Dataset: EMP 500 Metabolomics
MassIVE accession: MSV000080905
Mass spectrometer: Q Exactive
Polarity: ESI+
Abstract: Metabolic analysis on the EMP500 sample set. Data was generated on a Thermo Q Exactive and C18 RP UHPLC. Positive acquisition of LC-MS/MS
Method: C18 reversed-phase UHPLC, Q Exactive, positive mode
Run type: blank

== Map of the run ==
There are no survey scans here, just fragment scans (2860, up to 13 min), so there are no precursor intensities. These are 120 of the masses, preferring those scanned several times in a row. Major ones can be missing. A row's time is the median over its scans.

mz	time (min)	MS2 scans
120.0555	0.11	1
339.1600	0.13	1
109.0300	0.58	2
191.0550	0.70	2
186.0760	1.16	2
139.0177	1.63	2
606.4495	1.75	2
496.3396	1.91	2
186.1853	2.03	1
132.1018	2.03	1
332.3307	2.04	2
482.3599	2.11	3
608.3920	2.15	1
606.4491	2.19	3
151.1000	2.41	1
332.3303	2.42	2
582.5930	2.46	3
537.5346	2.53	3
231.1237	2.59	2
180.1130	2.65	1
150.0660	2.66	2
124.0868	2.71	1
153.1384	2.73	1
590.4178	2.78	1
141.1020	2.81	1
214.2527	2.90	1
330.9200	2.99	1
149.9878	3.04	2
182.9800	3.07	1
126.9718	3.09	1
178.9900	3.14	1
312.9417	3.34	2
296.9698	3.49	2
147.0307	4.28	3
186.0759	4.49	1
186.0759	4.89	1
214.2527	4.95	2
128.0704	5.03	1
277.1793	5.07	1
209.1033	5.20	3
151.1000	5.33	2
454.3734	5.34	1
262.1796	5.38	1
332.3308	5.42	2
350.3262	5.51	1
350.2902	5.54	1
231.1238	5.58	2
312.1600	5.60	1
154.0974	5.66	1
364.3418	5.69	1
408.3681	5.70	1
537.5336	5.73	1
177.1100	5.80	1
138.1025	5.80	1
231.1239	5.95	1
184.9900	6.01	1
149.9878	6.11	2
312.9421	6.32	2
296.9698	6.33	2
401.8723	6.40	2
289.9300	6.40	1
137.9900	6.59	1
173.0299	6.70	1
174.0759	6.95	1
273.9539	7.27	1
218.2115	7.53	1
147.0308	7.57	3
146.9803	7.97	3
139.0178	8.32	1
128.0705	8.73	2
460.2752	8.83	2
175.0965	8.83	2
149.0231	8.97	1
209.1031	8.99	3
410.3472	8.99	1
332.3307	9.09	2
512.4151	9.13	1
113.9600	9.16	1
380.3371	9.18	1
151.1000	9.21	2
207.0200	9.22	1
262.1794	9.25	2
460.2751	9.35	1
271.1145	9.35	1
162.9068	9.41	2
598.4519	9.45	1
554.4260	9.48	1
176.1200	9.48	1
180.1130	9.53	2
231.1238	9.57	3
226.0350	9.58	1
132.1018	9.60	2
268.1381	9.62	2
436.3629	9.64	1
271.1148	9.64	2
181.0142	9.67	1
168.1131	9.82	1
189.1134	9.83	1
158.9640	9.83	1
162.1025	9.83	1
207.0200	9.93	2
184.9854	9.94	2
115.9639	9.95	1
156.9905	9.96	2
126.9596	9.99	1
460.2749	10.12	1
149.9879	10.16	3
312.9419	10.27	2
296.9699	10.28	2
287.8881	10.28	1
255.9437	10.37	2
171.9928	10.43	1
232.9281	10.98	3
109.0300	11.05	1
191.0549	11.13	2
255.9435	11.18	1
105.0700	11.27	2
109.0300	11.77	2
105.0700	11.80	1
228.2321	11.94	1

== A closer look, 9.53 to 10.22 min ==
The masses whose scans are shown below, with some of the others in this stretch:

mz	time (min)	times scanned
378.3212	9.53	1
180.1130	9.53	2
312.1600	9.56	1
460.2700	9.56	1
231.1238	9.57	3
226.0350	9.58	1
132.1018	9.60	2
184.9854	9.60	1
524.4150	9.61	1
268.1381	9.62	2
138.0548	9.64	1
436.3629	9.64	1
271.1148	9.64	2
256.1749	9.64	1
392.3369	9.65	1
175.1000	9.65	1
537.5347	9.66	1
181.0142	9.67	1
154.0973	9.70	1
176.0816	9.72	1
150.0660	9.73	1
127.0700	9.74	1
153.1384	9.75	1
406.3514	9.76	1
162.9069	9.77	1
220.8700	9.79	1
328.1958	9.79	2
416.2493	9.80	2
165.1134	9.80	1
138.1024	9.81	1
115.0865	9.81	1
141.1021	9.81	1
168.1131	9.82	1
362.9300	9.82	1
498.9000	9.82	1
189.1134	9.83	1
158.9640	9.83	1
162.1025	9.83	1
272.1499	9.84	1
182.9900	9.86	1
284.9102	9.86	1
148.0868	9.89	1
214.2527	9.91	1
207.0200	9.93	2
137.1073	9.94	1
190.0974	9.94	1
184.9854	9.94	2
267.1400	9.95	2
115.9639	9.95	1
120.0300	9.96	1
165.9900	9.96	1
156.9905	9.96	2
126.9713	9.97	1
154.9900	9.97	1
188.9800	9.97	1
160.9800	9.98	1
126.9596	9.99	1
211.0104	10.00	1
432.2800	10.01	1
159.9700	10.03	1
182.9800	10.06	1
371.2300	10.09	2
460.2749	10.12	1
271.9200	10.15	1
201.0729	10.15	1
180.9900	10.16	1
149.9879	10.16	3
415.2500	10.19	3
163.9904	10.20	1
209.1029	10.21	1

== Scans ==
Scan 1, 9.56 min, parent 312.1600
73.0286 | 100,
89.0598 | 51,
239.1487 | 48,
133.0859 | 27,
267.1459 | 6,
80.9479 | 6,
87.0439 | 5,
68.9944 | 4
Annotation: Small ions: 133.0859 C6H13O3+, 89.0598 C4H9O2+, 73.0286 C3H5O2+. Possible markers: 133.0859 (polyethylene glycol unit), 89.0598 (polyethylene glycol unit).

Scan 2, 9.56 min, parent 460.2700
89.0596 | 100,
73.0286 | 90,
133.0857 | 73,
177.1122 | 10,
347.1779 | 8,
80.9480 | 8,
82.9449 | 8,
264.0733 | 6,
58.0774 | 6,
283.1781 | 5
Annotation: Small ions: 133.0857 C6H13O3+, 89.0596 C4H9O2+, 73.0286 C3H5O2+. Possible markers: 133.0857 (polyethylene glycol unit), 89.0596 (polyethylene glycol unit). Ranked ion formulas (unconfirmed): C26H38NO6+ 0.16.

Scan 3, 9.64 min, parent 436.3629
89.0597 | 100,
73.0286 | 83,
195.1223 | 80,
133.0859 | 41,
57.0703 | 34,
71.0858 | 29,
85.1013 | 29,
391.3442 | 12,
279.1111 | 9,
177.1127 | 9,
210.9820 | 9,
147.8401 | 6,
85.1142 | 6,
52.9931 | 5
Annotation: Ion C23H50NO6+, likely [M+NH4]+ of C23H46O6; structure open. Confidence 0.90.
Chance of each structure for C23H46O6 [M+NH4]+:
  CCCCCCCCCCCCCCOCCOCCOCCOCCOC=O (in silico), p=0.21
  other, p=0.79

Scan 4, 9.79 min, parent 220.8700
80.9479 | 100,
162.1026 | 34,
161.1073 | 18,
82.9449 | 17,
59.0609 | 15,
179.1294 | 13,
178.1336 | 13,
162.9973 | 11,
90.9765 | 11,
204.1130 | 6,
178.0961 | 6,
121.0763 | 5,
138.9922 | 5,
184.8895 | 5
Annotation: No annotation.

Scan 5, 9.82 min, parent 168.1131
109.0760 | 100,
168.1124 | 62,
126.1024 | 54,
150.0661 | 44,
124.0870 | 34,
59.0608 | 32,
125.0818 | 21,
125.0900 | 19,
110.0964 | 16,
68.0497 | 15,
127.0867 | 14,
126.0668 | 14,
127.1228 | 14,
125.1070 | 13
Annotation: Precursor loses C2H2O to 126.1024, C3H6 to 126.0668, HNCO to 125.1070. Ion C8H14N3O+, likely [M+H]+ of C8H13N3O; structure open. Confidence 0.83.

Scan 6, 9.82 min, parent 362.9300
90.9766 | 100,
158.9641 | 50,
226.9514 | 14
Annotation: Reads as salt cluster ion. Confidence 0.97.

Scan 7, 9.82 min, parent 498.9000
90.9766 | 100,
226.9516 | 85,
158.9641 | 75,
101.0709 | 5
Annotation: Reads as salt cluster ion. Confidence 0.96.

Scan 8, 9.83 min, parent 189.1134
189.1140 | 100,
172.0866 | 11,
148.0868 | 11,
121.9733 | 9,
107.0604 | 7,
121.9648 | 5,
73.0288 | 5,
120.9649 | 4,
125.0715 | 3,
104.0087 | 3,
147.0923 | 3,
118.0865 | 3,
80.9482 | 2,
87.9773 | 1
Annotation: Precursor loses NH3 to 172.0866. Assigned product ions: 172.0866 C10H10N3+, 148.0868 C8H10N3+, 147.0923 C9H11N2+, 107.0604 C6H7N2+. Composition C10H13N4+; not identified further.

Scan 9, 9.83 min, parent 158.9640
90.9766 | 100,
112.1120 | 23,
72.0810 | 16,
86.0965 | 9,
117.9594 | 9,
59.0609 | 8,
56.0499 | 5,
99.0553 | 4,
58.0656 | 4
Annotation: Reads as salt cluster ion. This scan alone may not settle the call. Confidence 0.78.

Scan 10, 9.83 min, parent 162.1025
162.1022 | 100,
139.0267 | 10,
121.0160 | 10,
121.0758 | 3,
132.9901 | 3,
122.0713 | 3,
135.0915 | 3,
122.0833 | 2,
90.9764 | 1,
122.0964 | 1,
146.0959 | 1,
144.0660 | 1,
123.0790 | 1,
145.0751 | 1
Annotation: Precursor loses HCN to 135.0915. Composition C9H12N3+; not identified further. Another ion of the same compound would help confirm this.

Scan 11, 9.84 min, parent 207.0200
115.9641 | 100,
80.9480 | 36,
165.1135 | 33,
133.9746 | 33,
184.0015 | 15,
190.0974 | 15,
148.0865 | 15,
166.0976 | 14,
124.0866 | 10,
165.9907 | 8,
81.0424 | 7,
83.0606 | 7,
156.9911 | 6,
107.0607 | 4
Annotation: No confident match or formula.

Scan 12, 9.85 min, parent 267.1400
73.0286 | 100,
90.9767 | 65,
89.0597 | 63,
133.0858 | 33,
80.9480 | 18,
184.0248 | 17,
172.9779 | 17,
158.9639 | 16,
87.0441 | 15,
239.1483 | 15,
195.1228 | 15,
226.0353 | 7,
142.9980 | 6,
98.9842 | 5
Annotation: Small ions: 89.0597 C4H9O2+, 87.0441 C4H7O2+, 73.0286 C3H5O2+. Possible markers: 89.0597 (polyethylene glycol unit).

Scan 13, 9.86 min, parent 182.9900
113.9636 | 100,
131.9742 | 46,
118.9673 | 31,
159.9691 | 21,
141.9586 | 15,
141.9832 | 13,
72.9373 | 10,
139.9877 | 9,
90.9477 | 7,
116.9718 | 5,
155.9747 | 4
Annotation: Reads as inorganic or metal-containing ion. Confidence 0.80.

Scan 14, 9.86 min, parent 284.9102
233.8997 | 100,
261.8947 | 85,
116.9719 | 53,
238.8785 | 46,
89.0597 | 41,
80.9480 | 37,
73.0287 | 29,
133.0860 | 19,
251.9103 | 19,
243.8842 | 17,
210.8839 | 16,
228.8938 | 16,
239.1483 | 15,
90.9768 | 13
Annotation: Reads as inorganic or metal-containing ion. Confidence 0.80.

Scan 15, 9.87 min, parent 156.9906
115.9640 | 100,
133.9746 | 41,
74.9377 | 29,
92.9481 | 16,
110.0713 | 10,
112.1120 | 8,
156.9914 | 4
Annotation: Reads as inorganic or metal-containing ion. Confidence 0.80.

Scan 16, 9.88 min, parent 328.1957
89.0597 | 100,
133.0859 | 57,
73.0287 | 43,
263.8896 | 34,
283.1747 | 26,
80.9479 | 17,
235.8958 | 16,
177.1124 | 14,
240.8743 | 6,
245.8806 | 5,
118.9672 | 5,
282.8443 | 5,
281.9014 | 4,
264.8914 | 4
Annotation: Precursor loses CH3NO to 283.1747. Best ion formula, uncertain: C13H30NO8+. Another ion of the same compound would help confirm this. Confidence 0.86.

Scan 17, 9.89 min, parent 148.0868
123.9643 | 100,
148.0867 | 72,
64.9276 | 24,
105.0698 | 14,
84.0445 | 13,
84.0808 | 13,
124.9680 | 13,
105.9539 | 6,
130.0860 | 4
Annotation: Composition C8H10N3+; not identified further. May be an in-source fragment. Much of the strong signal is not assigned to this ion.

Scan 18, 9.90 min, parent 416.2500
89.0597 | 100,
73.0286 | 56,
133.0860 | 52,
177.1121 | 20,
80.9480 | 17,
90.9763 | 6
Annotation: Ion C17H38NO10+, likely [M+NH4]+ of C17H34O10; structure open. Confidence 0.89.
Chance of each structure for C17H34O10 [M+NH4]+:
  O=COCCOCCOCCOCCOCCOCCOCCOCCO (in silico), p=0.21
  other, p=0.79

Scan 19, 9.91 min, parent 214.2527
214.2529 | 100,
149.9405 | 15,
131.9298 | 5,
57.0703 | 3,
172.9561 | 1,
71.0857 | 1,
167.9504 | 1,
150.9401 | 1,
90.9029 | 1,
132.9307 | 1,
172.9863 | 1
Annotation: Best ion formula, uncertain: C14H32N+.

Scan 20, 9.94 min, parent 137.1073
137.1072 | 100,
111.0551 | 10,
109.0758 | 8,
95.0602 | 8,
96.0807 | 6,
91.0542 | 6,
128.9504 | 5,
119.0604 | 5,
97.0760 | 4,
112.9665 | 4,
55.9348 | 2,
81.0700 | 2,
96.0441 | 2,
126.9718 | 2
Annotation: Precursor loses C2H4 to 109.0758, C3H6 to 95.0602. Assigned product ions: 109.0758 C6H9N2+, 96.0807 C6H10N+, 95.0602 C5H7N2+, 91.0542 C7H7+. Composition C8H13N2+; not identified further.

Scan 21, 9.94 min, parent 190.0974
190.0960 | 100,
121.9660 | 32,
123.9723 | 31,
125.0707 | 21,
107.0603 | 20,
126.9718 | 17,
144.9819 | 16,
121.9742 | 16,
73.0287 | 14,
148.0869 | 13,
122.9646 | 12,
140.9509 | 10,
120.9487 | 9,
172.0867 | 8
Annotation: Precursor loses H2O to 172.0867, C2H2O to 148.0869. Composition C10H12N3O+; not identified further. This scan alone may not settle the call.

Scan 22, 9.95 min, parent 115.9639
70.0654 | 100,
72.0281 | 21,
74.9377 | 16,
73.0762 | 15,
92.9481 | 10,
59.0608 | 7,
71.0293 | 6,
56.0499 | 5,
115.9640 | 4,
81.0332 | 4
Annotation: Likely nickel adduct ion: NiC2H4NO+. This scan alone may not settle the call. Confidence 0.76.

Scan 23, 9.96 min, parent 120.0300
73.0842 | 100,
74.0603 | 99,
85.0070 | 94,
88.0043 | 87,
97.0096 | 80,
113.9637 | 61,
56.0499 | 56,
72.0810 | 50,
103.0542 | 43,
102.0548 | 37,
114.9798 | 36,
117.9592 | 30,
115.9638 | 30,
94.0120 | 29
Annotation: Precursor loses CH4O to 88.0043.

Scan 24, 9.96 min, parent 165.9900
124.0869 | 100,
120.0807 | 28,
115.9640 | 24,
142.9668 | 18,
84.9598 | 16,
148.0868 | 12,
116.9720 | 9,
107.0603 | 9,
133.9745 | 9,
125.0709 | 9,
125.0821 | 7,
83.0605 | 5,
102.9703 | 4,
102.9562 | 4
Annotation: Not annotated.

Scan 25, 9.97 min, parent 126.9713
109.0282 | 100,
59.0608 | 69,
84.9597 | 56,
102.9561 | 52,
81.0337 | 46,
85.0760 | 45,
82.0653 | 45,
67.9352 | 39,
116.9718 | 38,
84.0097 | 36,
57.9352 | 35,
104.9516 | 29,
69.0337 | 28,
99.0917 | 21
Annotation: Reads as inorganic or metal-containing ion. This scan alone may not settle the call. Confidence 0.77.

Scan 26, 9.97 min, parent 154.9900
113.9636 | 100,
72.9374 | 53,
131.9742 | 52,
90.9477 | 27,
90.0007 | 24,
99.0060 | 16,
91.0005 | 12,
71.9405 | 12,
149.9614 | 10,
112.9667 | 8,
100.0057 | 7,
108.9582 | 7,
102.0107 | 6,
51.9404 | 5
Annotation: Reads as inorganic or metal-containing ion. Confidence 0.80.

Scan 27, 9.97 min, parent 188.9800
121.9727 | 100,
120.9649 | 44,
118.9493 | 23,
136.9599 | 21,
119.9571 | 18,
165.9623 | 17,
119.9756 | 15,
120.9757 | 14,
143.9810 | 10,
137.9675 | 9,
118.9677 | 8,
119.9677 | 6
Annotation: Reads as inorganic or metal-containing ion. Confidence 0.80.

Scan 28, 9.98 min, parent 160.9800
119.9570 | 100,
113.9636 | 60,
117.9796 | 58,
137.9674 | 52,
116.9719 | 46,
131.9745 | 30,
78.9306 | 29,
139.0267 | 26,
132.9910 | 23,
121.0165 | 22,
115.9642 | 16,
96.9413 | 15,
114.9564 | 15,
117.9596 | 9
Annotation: Reads as inorganic or metal-containing ion. Confidence 0.80.

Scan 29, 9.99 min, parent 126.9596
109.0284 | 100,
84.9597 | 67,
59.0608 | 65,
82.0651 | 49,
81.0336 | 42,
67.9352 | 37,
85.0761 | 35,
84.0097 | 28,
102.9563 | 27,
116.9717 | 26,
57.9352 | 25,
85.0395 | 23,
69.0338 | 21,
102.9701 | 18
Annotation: No confident match or formula.

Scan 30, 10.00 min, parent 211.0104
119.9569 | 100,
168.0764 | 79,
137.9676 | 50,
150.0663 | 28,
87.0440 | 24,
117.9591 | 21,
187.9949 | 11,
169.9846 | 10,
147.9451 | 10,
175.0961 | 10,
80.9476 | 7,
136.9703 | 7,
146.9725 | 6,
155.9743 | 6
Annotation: Not annotated.

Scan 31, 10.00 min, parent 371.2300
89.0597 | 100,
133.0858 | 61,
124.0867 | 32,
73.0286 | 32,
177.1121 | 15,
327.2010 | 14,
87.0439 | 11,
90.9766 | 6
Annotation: Small ions: 133.0858 C6H13O3+, 124.0867 C6H10N3+, 89.0597 C4H9O2+, 87.0439 C4H7O2+, 73.0286 C3H5O2+. Possible markers: 133.0858 (polyethylene glycol unit), 89.0597 (polyethylene glycol unit).

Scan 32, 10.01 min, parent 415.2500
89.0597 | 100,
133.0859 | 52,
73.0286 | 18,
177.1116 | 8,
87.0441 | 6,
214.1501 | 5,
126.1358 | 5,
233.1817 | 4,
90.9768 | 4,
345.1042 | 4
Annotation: Small ions: 133.0859 C6H13O3+, 89.0597 C4H9O2+, 87.0441 C4H7O2+, 73.0286 C3H5O2+. Possible markers: 133.0859 (polyethylene glycol unit), 89.0597 (polyethylene glycol unit). Ranked ion formulas (unconfirmed): C22H39O5S+ 0.22.

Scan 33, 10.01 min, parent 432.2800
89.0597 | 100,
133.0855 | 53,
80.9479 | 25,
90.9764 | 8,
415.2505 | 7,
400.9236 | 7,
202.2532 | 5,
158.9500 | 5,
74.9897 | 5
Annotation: Best ion formula, uncertain: C18H42NO10+. Another ion of the same compound would help confirm this. Confidence 0.76.

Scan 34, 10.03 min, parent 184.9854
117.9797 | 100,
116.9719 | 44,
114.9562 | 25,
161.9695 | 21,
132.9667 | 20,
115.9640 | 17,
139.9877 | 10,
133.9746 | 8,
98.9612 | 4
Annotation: Reads as inorganic or metal-containing ion. Confidence 0.80.

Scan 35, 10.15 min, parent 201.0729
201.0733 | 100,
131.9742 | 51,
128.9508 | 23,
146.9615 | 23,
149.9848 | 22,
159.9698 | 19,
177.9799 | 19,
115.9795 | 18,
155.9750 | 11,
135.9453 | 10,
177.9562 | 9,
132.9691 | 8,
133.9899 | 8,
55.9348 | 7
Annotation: Reads as inorganic or metal-containing ion. Confidence 0.80.

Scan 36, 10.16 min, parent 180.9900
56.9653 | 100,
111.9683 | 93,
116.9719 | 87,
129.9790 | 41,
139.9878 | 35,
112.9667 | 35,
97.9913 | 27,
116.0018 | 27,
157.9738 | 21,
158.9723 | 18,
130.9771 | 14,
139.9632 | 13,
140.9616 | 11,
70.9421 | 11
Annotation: Reads as inorganic or metal-containing ion. Confidence 0.80.

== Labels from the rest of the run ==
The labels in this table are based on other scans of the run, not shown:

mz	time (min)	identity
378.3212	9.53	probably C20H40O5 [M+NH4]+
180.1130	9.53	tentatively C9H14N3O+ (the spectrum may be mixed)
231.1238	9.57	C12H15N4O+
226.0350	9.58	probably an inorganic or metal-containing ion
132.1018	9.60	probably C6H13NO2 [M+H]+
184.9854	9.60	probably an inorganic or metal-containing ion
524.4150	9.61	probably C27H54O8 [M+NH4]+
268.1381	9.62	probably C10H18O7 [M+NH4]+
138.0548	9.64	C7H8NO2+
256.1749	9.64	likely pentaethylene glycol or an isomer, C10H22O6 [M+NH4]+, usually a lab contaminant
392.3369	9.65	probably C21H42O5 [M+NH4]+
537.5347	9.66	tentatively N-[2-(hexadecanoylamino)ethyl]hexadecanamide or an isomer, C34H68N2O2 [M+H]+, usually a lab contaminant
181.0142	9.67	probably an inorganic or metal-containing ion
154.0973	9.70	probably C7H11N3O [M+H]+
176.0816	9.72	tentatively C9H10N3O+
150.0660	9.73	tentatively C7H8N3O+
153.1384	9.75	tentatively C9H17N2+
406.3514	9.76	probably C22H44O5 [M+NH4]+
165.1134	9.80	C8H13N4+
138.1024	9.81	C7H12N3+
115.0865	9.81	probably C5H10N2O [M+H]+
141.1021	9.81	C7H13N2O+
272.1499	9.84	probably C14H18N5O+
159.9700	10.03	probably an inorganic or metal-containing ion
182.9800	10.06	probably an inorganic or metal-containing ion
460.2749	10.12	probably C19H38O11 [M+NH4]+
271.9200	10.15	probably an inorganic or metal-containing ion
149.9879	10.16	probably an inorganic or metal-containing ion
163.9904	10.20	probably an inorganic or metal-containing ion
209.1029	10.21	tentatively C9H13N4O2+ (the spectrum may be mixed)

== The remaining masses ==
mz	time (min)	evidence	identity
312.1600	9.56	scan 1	not assigned
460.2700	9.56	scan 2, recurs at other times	not assigned (perhaps background, or a peak's tail)
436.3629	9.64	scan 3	probably C23H46O6 [M+NH4]+
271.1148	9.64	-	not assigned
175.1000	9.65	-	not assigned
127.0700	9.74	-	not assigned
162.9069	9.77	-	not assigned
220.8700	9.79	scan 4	not assigned
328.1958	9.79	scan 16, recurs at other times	tentatively C13H30NO8+ (perhaps background, or a peak's tail)
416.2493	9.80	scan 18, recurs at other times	probably C17H34O10 [M+NH4]+ (perhaps background, or a peak's tail)
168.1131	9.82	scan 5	probably C8H13N3O [M+H]+
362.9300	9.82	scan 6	probably a salt cluster ion
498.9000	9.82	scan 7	probably a salt cluster ion
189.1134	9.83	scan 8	probably C10H13N4+
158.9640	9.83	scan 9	probably a salt cluster ion
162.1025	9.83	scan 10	probably C9H12N3+
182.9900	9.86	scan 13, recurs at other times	probably an inorganic or metal-containing ion (perhaps background, or a peak's tail)
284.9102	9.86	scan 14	probably an inorganic or metal-containing ion
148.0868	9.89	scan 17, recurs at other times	probably C8H10N3+ (the spectrum may be mixed) (perhaps background, or a peak's tail)
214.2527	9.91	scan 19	tentatively C14H32N+
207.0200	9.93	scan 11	not assigned
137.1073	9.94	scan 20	probably C8H13N2+
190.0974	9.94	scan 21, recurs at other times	probably C10H12N3O+ (perhaps background, or a peak's tail)
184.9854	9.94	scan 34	probably an inorganic or metal-containing ion
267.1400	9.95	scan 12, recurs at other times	not assigned (perhaps background, or a peak's tail)
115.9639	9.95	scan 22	probably a nickel adduct ion
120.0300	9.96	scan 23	not assigned
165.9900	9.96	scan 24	not assigned
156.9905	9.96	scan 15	probably an inorganic or metal-containing ion
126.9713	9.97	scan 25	probably an inorganic or metal-containing ion
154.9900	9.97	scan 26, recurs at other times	probably an inorganic or metal-containing ion (perhaps background, or a peak's tail)
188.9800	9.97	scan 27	probably an inorganic or metal-containing ion
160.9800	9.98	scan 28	probably an inorganic or metal-containing ion
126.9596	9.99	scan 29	not assigned
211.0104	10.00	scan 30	not assigned
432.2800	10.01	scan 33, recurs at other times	tentatively C18H42NO10+ (perhaps background, or a peak's tail)
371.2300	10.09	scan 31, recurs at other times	not assigned (perhaps background, or a peak's tail)
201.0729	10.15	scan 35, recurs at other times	probably an inorganic or metal-containing ion (perhaps background, or a peak's tail)
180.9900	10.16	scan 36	probably an inorganic or metal-containing ion
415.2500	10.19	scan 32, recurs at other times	not assigned (perhaps background, or a peak's tail)